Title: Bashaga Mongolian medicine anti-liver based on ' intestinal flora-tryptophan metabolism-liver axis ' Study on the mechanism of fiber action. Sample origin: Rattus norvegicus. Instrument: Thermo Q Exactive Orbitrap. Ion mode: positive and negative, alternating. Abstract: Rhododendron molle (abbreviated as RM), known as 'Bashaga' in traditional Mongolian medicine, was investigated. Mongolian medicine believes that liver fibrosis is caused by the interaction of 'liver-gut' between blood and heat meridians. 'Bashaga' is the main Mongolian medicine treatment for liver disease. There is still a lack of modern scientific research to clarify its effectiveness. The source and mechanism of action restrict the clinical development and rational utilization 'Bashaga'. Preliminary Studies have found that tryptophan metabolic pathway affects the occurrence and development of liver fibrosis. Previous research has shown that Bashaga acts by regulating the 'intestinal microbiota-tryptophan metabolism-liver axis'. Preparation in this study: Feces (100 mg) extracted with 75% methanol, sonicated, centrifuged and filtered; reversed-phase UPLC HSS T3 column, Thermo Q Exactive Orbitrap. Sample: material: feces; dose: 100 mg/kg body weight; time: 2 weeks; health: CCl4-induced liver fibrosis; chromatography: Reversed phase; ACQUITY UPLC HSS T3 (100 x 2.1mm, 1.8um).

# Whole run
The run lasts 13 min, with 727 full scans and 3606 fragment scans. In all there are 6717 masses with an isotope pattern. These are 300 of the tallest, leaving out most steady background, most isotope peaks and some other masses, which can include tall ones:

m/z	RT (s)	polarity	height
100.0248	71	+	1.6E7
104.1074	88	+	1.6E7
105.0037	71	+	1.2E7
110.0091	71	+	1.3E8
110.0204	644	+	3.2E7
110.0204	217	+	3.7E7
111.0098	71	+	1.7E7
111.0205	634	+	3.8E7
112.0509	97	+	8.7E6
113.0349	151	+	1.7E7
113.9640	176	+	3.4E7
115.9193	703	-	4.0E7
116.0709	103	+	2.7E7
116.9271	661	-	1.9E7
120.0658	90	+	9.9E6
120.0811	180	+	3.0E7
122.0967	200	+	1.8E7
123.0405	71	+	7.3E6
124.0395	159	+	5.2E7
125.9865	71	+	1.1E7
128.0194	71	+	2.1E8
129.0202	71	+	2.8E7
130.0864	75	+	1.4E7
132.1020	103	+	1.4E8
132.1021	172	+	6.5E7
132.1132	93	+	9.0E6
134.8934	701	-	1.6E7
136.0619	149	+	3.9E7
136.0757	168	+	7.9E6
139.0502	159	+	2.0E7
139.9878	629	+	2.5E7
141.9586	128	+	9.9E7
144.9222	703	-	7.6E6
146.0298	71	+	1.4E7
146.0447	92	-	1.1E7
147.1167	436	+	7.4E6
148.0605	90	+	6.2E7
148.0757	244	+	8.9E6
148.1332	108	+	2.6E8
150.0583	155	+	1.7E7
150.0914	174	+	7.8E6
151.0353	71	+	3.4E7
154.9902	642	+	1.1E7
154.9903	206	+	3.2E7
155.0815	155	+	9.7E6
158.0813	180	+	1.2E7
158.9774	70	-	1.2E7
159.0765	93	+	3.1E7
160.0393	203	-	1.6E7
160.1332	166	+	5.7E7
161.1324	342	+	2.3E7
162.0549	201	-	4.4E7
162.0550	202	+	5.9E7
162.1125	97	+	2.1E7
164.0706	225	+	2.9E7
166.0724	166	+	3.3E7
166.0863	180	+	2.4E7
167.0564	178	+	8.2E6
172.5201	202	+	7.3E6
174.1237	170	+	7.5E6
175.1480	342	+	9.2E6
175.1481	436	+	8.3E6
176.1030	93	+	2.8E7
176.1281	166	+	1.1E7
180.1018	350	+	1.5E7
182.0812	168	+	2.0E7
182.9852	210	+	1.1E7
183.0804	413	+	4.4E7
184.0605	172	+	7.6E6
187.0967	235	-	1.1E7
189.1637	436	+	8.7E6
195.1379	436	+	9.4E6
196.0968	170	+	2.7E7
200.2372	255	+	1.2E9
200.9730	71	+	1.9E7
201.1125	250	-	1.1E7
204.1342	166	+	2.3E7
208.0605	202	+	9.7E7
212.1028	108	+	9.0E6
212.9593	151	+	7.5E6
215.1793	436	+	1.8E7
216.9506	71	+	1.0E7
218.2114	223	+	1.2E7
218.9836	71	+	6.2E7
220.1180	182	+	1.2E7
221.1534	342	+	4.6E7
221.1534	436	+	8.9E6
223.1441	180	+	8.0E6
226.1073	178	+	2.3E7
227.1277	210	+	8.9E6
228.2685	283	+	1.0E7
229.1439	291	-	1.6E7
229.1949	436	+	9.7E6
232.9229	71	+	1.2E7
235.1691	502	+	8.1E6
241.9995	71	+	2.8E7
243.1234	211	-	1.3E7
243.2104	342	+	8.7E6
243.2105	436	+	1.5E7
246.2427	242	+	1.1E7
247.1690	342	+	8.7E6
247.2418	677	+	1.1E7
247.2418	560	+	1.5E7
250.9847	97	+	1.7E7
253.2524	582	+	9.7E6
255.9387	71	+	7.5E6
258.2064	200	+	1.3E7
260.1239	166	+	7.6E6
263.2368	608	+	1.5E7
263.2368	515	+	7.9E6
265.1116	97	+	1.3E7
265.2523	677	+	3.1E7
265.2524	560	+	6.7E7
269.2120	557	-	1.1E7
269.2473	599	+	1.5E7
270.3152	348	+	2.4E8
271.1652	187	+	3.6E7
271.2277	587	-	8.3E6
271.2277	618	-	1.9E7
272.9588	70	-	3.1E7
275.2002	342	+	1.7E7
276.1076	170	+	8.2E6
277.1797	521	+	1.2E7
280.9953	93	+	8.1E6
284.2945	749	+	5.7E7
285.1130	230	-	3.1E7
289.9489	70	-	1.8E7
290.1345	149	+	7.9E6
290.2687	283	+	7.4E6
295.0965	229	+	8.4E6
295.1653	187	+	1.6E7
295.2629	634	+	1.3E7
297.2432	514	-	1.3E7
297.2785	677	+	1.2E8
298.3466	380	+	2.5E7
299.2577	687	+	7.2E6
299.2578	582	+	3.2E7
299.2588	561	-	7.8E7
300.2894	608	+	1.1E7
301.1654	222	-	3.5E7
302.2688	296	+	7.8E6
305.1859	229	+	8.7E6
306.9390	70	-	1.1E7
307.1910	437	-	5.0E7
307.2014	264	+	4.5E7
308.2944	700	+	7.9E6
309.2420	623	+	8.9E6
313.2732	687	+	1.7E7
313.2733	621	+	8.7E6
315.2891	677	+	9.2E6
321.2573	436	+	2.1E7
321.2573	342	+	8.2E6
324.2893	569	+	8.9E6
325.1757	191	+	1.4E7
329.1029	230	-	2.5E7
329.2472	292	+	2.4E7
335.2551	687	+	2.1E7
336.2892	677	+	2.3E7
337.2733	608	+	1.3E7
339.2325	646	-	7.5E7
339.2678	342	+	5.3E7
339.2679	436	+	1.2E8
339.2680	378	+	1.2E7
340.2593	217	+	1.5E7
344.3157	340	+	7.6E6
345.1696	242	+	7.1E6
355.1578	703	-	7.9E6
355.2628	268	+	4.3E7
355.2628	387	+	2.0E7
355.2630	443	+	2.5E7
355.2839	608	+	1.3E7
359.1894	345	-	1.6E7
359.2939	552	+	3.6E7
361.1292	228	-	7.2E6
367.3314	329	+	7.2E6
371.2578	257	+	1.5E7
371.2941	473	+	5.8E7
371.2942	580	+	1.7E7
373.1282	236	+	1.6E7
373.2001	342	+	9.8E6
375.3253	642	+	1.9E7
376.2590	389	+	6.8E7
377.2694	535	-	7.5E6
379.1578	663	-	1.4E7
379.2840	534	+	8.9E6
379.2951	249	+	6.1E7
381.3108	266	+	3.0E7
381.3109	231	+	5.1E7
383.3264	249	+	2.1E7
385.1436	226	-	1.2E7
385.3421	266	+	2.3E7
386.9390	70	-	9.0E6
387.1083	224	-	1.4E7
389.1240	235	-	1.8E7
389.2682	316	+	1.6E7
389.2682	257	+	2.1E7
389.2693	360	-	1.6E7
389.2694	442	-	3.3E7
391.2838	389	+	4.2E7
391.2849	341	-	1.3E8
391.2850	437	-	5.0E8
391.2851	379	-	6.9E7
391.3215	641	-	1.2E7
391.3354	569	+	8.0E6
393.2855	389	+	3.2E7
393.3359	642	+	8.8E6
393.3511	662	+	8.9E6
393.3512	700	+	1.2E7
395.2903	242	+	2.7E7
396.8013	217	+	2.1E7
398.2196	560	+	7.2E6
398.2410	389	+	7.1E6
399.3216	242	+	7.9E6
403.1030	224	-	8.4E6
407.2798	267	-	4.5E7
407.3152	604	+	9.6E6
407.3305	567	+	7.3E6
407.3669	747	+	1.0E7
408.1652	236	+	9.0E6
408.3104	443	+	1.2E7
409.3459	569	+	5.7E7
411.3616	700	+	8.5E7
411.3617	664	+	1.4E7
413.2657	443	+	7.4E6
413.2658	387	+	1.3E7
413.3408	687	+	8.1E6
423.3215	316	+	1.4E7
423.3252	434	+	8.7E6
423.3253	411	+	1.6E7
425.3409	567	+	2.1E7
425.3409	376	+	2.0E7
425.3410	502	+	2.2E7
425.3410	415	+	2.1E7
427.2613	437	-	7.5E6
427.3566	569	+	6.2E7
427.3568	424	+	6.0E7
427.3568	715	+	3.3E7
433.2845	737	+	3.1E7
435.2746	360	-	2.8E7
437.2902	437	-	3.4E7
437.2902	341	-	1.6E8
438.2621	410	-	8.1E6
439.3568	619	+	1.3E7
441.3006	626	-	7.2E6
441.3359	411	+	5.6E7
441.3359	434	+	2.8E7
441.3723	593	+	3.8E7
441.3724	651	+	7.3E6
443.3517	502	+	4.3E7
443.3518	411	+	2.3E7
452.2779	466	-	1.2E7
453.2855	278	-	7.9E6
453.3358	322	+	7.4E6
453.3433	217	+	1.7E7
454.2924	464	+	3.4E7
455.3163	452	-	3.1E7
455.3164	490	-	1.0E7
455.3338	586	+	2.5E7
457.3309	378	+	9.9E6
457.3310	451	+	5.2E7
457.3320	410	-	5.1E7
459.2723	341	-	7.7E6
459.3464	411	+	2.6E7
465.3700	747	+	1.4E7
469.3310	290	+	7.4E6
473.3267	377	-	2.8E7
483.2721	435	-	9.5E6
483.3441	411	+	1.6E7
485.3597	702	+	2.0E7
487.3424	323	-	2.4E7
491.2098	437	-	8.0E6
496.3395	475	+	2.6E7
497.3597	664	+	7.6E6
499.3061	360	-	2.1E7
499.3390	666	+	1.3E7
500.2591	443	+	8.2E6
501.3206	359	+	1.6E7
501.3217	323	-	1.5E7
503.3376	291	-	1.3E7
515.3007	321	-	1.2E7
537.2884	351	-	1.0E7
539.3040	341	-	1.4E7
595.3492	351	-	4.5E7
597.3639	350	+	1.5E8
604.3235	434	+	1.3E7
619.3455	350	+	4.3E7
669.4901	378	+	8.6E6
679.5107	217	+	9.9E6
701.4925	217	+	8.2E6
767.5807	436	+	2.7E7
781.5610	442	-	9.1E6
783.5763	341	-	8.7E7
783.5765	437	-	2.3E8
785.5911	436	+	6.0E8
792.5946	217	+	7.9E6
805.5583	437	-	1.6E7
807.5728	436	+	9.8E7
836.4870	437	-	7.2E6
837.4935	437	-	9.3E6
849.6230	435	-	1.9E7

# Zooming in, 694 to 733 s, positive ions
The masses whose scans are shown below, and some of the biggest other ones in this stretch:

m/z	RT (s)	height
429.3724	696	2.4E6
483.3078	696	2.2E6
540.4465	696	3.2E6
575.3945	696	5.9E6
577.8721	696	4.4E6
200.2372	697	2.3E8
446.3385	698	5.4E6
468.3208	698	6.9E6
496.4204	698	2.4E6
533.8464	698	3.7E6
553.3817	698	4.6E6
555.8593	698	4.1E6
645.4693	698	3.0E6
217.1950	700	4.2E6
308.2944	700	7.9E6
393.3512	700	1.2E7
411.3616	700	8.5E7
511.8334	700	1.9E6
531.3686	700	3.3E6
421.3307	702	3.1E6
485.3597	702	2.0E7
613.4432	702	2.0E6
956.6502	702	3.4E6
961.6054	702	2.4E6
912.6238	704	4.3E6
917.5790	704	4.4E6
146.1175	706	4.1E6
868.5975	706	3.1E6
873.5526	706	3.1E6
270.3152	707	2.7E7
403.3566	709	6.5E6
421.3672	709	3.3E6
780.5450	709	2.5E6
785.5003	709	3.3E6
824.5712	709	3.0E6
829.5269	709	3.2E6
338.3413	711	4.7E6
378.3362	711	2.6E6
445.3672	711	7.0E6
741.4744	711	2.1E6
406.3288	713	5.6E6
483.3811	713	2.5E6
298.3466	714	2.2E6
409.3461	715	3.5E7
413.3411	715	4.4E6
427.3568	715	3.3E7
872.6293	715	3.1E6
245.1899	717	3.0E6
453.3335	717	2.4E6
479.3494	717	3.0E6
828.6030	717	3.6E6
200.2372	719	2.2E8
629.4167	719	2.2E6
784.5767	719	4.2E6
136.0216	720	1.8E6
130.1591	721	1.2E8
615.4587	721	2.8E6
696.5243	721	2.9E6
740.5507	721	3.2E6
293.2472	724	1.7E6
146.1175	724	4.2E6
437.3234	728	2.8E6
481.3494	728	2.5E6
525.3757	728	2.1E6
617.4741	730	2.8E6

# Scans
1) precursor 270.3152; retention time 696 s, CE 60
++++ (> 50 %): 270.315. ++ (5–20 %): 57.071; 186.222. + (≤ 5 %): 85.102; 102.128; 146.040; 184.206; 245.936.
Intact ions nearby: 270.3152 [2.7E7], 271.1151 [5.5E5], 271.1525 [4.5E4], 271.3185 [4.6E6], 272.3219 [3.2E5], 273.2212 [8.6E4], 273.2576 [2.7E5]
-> Ion formula C18H40N+; adduct and structure open. (p = 1.00).
Peaks: 270.315 = C18H40N+ precursor | 186.222 = C12H28N+ | 184.206 = C12H26N+ | 102.128 = C6H16N+ | 85.102 = C6H13+ | 57.071 = C4H9+

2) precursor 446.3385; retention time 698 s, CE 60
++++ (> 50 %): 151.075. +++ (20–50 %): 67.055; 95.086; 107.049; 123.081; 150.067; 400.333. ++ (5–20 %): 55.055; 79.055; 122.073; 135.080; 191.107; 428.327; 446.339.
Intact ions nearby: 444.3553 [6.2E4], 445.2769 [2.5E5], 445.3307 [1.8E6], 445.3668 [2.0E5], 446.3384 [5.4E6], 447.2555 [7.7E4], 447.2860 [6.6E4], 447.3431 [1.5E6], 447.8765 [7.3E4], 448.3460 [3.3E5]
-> By mass alone: 123.081 C8H11O+, 107.049 C7H7O+, 95.086 C7H11+, 79.055 C6H7+, 67.055 C5H7+. No formula scored well. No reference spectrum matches.

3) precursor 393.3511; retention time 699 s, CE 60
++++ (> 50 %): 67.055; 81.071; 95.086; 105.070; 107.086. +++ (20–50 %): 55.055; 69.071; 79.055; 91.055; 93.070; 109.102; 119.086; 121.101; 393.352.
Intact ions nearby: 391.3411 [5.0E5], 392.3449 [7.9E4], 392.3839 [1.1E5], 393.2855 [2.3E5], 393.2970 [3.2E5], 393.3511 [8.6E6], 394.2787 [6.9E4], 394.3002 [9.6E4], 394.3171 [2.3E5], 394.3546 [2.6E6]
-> Tentative composition C29H45+. (p = 0.74).
Peaks: 393.352 = C29H45+ precursor | 121.101 = C9H13+ | 119.086 = C9H11+ | 109.102 = C8H13+ | 107.086 = C8H11+ | 105.070 = C8H9+ | 95.086 = C7H11+ | 93.070 = C7H9+ | 91.055 = C7H7+ | 81.071 = C6H9+ | 79.055 = C6H7+ | 69.071 = C5H9+ | 67.055 = C5H7+ | 55.055 = C4H7+

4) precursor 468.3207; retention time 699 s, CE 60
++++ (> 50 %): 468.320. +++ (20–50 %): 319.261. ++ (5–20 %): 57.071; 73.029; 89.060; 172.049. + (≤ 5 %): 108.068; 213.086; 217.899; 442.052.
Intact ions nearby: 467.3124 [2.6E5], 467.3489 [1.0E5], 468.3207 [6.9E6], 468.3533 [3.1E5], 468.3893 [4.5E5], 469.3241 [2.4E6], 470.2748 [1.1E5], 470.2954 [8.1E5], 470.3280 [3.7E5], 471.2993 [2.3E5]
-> By mass alone: 89.060 C4H9O2+, 73.029 C3H5O2+. No formula scored well. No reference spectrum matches.

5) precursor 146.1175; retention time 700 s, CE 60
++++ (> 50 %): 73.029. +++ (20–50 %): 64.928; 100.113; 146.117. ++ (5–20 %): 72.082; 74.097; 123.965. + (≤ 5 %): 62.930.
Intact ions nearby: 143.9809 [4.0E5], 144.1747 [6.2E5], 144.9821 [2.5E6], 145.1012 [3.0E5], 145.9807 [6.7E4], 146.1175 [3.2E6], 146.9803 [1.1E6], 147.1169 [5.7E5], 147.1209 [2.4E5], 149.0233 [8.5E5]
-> Ion formula C7H16NO2+; adduct and structure open. (p = 1.00).
Peaks: 146.117 = C7H16NO2+ precursor | 100.113 = C6H14N+ | 74.097 = C4H12N+ | 73.029 = C3H5O2+ | 72.082 = C4H10N+

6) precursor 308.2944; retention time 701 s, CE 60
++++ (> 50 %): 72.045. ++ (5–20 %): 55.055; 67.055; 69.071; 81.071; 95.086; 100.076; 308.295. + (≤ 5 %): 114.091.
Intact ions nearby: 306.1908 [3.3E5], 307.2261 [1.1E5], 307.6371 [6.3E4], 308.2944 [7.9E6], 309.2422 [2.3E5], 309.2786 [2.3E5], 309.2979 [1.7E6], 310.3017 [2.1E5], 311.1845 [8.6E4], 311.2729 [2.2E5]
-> Tentatively the lipid FA 18:2 amide of dimethylamine (C20H37NO, [M+H]+). (p = 0.65).
Peaks: 308.295 = C20H38NO+ precursor | 114.091 = C6H12NO+ | 100.076 = C5H10NO+ | 95.086 = C7H11+ | 81.071 = C6H9+ | 72.045 = C3H6NO+ | 69.071 = C5H9+ | 67.055 = C5H7+ | 55.055 = C4H7+

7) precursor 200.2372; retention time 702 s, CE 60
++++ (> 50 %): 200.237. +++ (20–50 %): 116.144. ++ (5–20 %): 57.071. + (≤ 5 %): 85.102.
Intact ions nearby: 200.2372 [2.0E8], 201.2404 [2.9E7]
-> Ion formula C13H30N+; adduct and structure open. (p = 1.00).
Peaks: 200.237 = C13H30N+ precursor | 116.144 = C7H18N+ | 85.102 = C6H13+ | 57.071 = C4H9+

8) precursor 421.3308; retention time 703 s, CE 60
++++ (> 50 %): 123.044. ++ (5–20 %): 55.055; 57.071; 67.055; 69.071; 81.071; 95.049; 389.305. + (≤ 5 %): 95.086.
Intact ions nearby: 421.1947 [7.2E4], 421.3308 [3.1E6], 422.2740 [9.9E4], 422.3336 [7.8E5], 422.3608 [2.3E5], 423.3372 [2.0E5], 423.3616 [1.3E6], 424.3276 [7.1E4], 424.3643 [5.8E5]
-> Likely formula C26H44O4 ([M+H]+, ion C26H45O4+). (p = 0.94).
Peaks: 123.044 = C7H7O2+ | 95.086 = C7H11+ | 95.049 = C6H7O+ | 81.071 = C6H9+ | 69.071 = C5H9+ | 67.055 = C5H7+ | 57.071 = C4H9+ | 55.055 = C4H7+
Structure candidates for C26H44O4 [M+H]+, most likely first: COC(=O)CCCCCCCCCCCCCCCCCCc1cc(O)cc(O)c1 (in silico) 0.14 | CCCCCCCCCCCCCCCCC(Cc1cc(O)cc(O)c1)C(=O)OC (in silico) 0.04 | something else 0.82

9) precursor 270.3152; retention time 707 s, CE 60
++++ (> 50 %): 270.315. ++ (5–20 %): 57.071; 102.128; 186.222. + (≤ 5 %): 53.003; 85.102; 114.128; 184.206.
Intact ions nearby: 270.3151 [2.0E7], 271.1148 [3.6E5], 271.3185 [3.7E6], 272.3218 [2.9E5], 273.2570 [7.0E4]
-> Ion formula C18H40N+; adduct and structure open. (p = 1.00).
Peaks: 270.315 = C18H40N+ precursor | 186.222 = C12H28N+ | 184.206 = C12H26N+ | 114.128 = C7H16N+ | 102.128 = C6H16N+ | 85.102 = C6H13+ | 57.071 = C4H9+

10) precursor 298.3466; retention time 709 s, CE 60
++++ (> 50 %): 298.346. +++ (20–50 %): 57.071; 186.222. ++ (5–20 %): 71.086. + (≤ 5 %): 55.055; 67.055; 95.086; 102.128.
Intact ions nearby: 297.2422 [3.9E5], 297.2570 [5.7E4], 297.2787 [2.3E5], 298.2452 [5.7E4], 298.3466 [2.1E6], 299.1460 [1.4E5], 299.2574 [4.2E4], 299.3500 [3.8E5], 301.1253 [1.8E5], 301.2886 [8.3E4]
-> Ion formula C20H44N+; adduct and structure open. (p = 1.00).
Peaks: 298.346 = C20H44N+ precursor | 186.222 = C12H28N+ | 102.128 = C6H16N+ | 71.086 = C5H11+ | 57.071 = C4H9+ | 55.055 = C4H7+

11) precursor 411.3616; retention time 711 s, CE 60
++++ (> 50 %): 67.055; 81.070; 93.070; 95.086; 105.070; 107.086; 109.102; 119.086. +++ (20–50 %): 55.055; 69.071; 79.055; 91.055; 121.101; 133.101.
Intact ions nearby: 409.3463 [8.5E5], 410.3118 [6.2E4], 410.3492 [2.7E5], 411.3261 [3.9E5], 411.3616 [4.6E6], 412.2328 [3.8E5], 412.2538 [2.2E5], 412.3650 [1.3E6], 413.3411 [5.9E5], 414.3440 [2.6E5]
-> Ion formula C29H47O+; adduct and structure open. (p = 1.00).
Peaks: 133.101 = C10H13+ | 121.101 = C9H13+ | 119.086 = C9H11+ | 109.102 = C8H13+ | 107.086 = C8H11+ | 105.070 = C8H9+ | 95.086 = C7H11+ | 93.070 = C7H9+ | 91.055 = C7H7+ | 81.070 = C6H9+ | 79.055 = C6H7+ | 69.071 = C5H9+ | 67.055 = C5H7+ | 55.055 = C4H7+

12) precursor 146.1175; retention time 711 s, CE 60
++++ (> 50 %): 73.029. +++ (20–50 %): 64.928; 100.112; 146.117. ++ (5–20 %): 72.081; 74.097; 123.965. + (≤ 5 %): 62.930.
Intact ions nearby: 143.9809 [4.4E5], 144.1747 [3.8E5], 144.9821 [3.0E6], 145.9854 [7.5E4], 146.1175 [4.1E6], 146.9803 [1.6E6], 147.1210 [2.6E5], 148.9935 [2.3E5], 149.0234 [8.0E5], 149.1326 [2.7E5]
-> Ion formula C7H16NO2+; adduct and structure open. (p = 1.00).
Peaks: 146.117 = C7H16NO2+ precursor | 100.112 = C6H14N+ | 74.097 = C4H12N+ | 73.029 = C3H5O2+ | 72.081 = C4H10N+

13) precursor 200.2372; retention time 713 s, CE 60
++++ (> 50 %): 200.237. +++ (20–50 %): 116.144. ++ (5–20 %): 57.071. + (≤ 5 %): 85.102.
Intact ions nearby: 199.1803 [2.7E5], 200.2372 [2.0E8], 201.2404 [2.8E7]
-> Ion formula C13H30N+; adduct and structure open. (p = 1.00). Class: Organonitrogen compounds.
Peaks: 200.237 = C13H30N+ precursor | 116.144 = C7H18N+ | 85.102 = C6H13+ | 57.071 = C4H9+

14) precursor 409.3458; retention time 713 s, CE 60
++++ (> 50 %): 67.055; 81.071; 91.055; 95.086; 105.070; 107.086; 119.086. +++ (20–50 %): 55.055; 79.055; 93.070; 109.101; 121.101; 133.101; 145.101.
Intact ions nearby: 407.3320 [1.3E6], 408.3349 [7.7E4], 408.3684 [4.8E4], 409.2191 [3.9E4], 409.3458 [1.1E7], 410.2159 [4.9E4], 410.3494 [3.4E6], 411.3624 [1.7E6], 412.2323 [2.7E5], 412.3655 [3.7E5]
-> Ion formula C29H45O+; adduct and structure open. (p = 0.99).
Peaks: 145.101 = C11H13+ | 133.101 = C10H13+ | 121.101 = C9H13+ | 119.086 = C9H11+ | 109.101 = C8H13+ | 107.086 = C8H11+ | 105.070 = C8H9+ | 95.086 = C7H11+ | 93.070 = C7H9+ | 91.055 = C7H7+ | 81.071 = C6H9+ | 79.055 = C6H7+ | 67.055 = C5H7+ | 55.055 = C4H7+

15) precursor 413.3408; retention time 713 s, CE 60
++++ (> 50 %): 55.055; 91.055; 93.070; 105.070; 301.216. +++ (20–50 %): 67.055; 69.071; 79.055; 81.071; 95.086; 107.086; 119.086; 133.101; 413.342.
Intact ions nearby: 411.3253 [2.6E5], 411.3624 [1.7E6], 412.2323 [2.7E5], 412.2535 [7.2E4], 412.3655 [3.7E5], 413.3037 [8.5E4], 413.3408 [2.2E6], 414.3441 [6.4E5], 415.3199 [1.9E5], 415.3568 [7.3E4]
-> Ion formula C28H45O2+; adduct and structure open. (p = 0.98).
Peaks: 413.342 = C28H45O2+ precursor | 133.101 = C10H13+ | 119.086 = C9H11+ | 107.086 = C8H11+ | 105.070 = C8H9+ | 95.086 = C7H11+ | 93.070 = C7H9+ | 91.055 = C7H7+ | 81.071 = C6H9+ | 79.055 = C6H7+ | 69.071 = C5H9+ | 67.055 = C5H7+ | 55.055 = C4H7+

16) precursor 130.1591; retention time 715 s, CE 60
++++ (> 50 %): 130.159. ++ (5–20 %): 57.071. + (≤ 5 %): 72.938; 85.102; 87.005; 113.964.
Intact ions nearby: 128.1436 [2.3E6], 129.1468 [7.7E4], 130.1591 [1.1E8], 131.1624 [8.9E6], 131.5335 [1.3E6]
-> Ion formula C8H20N+; adduct and structure open. (p = 1.00).
Peaks: 130.159 = C8H20N+ precursor | 85.102 = C6H13+ | 57.071 = C4H9+

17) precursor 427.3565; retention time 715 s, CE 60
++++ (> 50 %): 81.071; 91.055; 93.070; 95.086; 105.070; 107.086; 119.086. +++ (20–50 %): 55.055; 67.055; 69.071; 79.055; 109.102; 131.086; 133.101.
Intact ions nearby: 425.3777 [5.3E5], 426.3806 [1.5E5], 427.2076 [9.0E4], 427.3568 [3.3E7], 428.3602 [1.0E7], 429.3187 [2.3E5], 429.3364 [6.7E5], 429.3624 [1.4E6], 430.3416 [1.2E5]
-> Ion formula C29H47O2+; adduct and structure open. (p = 0.99).
Peaks: 133.101 = C10H13+ | 131.086 = C10H11+ | 119.086 = C9H11+ | 109.102 = C8H13+ | 107.086 = C8H11+ | 105.070 = C8H9+ | 95.086 = C7H11+ | 93.070 = C7H9+ | 91.055 = C7H7+ | 81.071 = C6H9+ | 79.055 = C6H7+ | 69.071 = C5H9+ | 67.055 = C5H7+ | 55.055 = C4H7+

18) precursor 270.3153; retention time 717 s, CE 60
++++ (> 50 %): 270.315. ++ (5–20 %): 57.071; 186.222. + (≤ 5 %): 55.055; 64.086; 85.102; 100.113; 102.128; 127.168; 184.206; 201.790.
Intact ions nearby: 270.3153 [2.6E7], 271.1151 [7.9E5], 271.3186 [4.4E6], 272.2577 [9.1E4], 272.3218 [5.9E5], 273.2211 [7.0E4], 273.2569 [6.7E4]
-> Ion formula C18H40N+; adduct and structure open. (p = 1.00). Class: Organonitrogen compounds.
Peaks: 270.315 = C18H40N+ precursor | 186.222 = C12H28N+ | 184.206 = C12H26N+ | 102.128 = C6H16N+ | 100.113 = C6H14N+ | 85.102 = C6H13+ | 57.071 = C4H9+ | 55.055 = C4H7+

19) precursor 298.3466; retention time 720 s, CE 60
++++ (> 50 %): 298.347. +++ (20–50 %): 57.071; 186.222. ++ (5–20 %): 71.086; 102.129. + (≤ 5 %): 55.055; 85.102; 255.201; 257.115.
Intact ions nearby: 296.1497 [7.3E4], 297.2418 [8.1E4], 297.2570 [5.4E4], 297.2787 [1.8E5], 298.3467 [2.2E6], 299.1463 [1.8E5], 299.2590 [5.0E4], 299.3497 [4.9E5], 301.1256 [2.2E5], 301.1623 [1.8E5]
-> Ion formula C20H44N+; adduct and structure open. (p = 1.00). Class: Organonitrogen compounds.
Peaks: 298.347 = C20H44N+ precursor | 186.222 = C12H28N+ | 102.129 = C6H16N+ | 85.102 = C6H13+ | 71.086 = C5H11+ | 57.071 = C4H9+ | 55.055 = C4H7+

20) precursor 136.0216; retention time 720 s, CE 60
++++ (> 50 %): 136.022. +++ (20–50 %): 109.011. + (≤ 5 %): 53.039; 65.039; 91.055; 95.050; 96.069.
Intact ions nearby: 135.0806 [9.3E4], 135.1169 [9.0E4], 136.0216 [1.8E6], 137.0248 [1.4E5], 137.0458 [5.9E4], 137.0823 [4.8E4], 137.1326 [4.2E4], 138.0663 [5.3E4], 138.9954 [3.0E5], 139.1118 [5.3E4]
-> Ion formula C7H6NS+; adduct and structure open. (p = 1.00).
Peaks: 136.022 = C7H6NS+ precursor | 109.011 = C6H5S+ | 65.039 = C5H5+

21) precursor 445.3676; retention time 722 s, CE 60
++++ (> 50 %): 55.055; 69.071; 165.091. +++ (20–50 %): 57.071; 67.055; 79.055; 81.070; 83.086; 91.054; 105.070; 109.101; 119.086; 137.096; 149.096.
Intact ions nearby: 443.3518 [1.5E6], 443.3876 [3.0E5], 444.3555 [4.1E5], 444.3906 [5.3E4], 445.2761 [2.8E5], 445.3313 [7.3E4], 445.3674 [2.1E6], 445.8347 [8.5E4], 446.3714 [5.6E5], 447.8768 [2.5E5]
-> Ion formula C29H49O3+; adduct and structure open. (p = 1.00).
Peaks: 165.091 = C10H13O2+ | 149.096 = C10H13O+ | 137.096 = C9H13O+ | 119.086 = C9H11+ | 109.101 = C8H13+ | 105.070 = C8H9+ | 91.054 = C7H7+ | 83.086 = C6H11+ | 81.070 = C6H9+ | 79.055 = C6H7+ | 69.071 = C5H9+ | 67.055 = C5H7+ | 57.071 = C4H9+ | 55.055 = C4H7+

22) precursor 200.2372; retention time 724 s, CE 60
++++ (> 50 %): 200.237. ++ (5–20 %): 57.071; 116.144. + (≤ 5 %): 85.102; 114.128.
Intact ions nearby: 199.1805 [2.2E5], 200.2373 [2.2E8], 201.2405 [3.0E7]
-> Ion formula C13H30N+; adduct and structure open. (p = 0.99). Class: Organonitrogen compounds.
Peaks: 200.237 = C13H30N+ precursor | 116.144 = C7H18N+ | 114.128 = C7H16N+ | 85.102 = C6H13+ | 57.071 = C4H9+

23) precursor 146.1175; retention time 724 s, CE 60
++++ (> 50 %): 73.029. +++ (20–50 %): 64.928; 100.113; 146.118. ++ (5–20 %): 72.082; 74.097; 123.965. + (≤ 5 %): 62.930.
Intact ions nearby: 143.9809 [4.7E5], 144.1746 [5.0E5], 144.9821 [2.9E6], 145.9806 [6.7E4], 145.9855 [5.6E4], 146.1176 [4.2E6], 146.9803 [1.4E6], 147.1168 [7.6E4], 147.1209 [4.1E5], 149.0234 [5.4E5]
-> Ion formula C7H16NO2+; adduct and structure open. (p = 1.00).
Peaks: 146.118 = C7H16NO2+ precursor | 100.113 = C6H14N+ | 74.097 = C4H12N+ | 73.029 = C3H5O2+ | 72.082 = C4H10N+

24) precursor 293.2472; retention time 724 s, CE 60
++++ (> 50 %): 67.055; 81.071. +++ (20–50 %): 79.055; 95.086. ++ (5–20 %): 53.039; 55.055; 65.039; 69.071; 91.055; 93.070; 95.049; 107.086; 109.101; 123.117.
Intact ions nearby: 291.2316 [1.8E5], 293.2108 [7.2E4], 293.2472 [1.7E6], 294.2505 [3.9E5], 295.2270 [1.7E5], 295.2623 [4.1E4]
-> Tentatively the lipid FA 18:3 methyl ester (C19H32O2, [M+H]+). (p = 0.82).
Peaks: 123.117 = C9H15+ | 109.101 = C8H13+ | 107.086 = C8H11+ | 95.086 = C7H11+ | 95.049 = C6H7O+ | 93.070 = C7H9+ | 91.055 = C7H7+ | 81.071 = C6H9+ | 79.055 = C6H7+ | 69.071 = C5H9+ | 67.055 = C5H7+ | 65.039 = C5H5+ | 55.055 = C4H7+ | 53.039 = C4H5+

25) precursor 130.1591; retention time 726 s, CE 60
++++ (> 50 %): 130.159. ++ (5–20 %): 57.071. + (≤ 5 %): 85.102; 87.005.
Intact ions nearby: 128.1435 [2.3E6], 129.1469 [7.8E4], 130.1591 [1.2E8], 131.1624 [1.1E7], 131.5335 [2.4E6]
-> Ion formula C8H20N+; adduct and structure open. (p = 0.92).
Peaks: 130.159 = C8H20N+ precursor | 85.102 = C6H13+ | 57.071 = C4H9+

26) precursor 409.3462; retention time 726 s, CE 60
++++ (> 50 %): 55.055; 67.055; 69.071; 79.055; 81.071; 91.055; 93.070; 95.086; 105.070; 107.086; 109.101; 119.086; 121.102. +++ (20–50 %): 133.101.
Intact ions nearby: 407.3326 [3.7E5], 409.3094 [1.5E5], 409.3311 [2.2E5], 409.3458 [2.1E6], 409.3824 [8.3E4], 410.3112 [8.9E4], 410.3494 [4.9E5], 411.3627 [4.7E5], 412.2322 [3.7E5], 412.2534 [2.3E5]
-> Ion formula C29H45O+; adduct and structure open. (p = 0.99).
Peaks: 133.101 = C10H13+ | 121.102 = C9H13+ | 119.086 = C9H11+ | 109.101 = C8H13+ | 107.086 = C8H11+ | 105.070 = C8H9+ | 95.086 = C7H11+ | 93.070 = C7H9+ | 91.055 = C7H7+ | 81.071 = C6H9+ | 79.055 = C6H7+ | 69.071 = C5H9+ | 67.055 = C5H7+ | 55.055 = C4H7+

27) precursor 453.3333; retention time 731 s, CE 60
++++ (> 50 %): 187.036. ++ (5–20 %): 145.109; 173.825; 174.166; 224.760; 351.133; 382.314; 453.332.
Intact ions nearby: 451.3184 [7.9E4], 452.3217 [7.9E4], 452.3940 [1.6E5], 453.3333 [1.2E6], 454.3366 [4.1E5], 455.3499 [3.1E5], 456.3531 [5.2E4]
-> By mass alone: 145.109 C5H13N4O+. No formula scored well. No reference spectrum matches.

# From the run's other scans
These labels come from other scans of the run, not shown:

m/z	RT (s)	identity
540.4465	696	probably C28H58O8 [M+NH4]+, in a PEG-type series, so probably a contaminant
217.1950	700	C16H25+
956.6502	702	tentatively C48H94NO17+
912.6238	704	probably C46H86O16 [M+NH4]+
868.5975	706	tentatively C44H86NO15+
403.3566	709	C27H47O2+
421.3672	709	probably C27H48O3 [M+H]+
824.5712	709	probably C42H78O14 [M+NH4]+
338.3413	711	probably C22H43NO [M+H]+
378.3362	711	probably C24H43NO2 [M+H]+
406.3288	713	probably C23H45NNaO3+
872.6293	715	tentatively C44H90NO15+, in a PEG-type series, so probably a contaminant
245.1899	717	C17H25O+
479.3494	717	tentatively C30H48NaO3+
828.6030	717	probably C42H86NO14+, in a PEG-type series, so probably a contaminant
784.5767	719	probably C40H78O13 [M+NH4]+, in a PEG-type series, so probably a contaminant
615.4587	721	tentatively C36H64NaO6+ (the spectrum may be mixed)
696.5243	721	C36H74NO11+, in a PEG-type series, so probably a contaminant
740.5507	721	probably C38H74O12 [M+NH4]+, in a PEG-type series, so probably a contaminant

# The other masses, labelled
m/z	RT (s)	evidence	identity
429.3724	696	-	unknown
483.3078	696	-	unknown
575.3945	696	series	likely a PEG-type polymer or detergent, in a series with steps of C2H4O
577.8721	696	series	likely a PEG-type polymer or detergent, in a series with steps of C2H4O
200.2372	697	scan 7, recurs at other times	C13H30N+ (perhaps background, or a peak's tail)
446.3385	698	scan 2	unknown
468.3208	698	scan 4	unknown
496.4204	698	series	likely a PEG-type polymer or detergent, in a series with steps of C2H4O
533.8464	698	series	likely a PEG-type polymer or detergent, in a series with steps of C2H4O
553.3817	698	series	likely a PEG-type polymer or detergent, in a series with steps of C2H4O
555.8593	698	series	likely a PEG-type polymer or detergent, in a series with steps of C2H4O
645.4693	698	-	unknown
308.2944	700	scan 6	tentatively FA 18:2 amide of dimethylamine, C20H37NO [M+H]+
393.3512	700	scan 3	tentatively C29H45+
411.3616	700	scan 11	C29H47O+
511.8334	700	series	likely a PEG-type polymer or detergent, in a series with steps of C2H4O
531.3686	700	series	likely a PEG-type polymer or detergent, in a series with steps of C2H4O
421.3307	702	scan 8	probably C26H44O4 [M+H]+
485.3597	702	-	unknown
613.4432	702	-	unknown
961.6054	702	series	likely a PEG-type polymer or detergent, in a series with steps of C2H4O
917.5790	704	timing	probably [M+Na]+ of the molecule that gives 912.6238 (C46H86O16)
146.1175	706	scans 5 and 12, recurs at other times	C7H16NO2+ (perhaps background, or a peak's tail)
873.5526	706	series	likely a PEG-type polymer or detergent, in a series with steps of C2H4O
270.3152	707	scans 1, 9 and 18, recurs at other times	C18H40N+ (perhaps background, or a peak's tail)
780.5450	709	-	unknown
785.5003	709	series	likely a PEG-type polymer or detergent, in a series with steps of C2H4O
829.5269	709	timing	probably [M+Na]+ of the molecule that gives 824.5712 (C42H78O14)
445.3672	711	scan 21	C29H49O3+
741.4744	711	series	likely a PEG-type polymer or detergent, in a series with steps of C2H4O
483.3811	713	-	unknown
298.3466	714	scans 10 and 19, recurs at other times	C20H44N+ (perhaps background, or a peak's tail)
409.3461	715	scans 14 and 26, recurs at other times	C29H45O+ (perhaps background, or a peak's tail)
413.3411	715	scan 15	C28H45O2+
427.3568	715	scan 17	C29H47O2+
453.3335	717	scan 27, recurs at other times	unknown (perhaps background, or a peak's tail)
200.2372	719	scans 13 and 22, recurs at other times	C13H30N+ (perhaps background, or a peak's tail)
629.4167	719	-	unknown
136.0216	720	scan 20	C7H6NS+
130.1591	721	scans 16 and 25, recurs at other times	C8H20N+ (perhaps background, or a peak's tail)
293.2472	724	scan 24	tentatively FA 18:3 methyl ester, C19H32O2 [M+H]+
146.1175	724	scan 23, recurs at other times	C7H16NO2+ (perhaps background, or a peak's tail)
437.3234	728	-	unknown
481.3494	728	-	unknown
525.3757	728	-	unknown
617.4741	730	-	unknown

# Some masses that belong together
- At 704 s, 2 masses probably come from one molecule, C46H86O16: 912.6238 [M+NH4]+ and 917.5790 [M+Na]+.
- At 709 s, 2 masses probably come from one molecule, C42H78O14: 824.5712 [M+NH4]+ and 829.5269 [M+Na]+.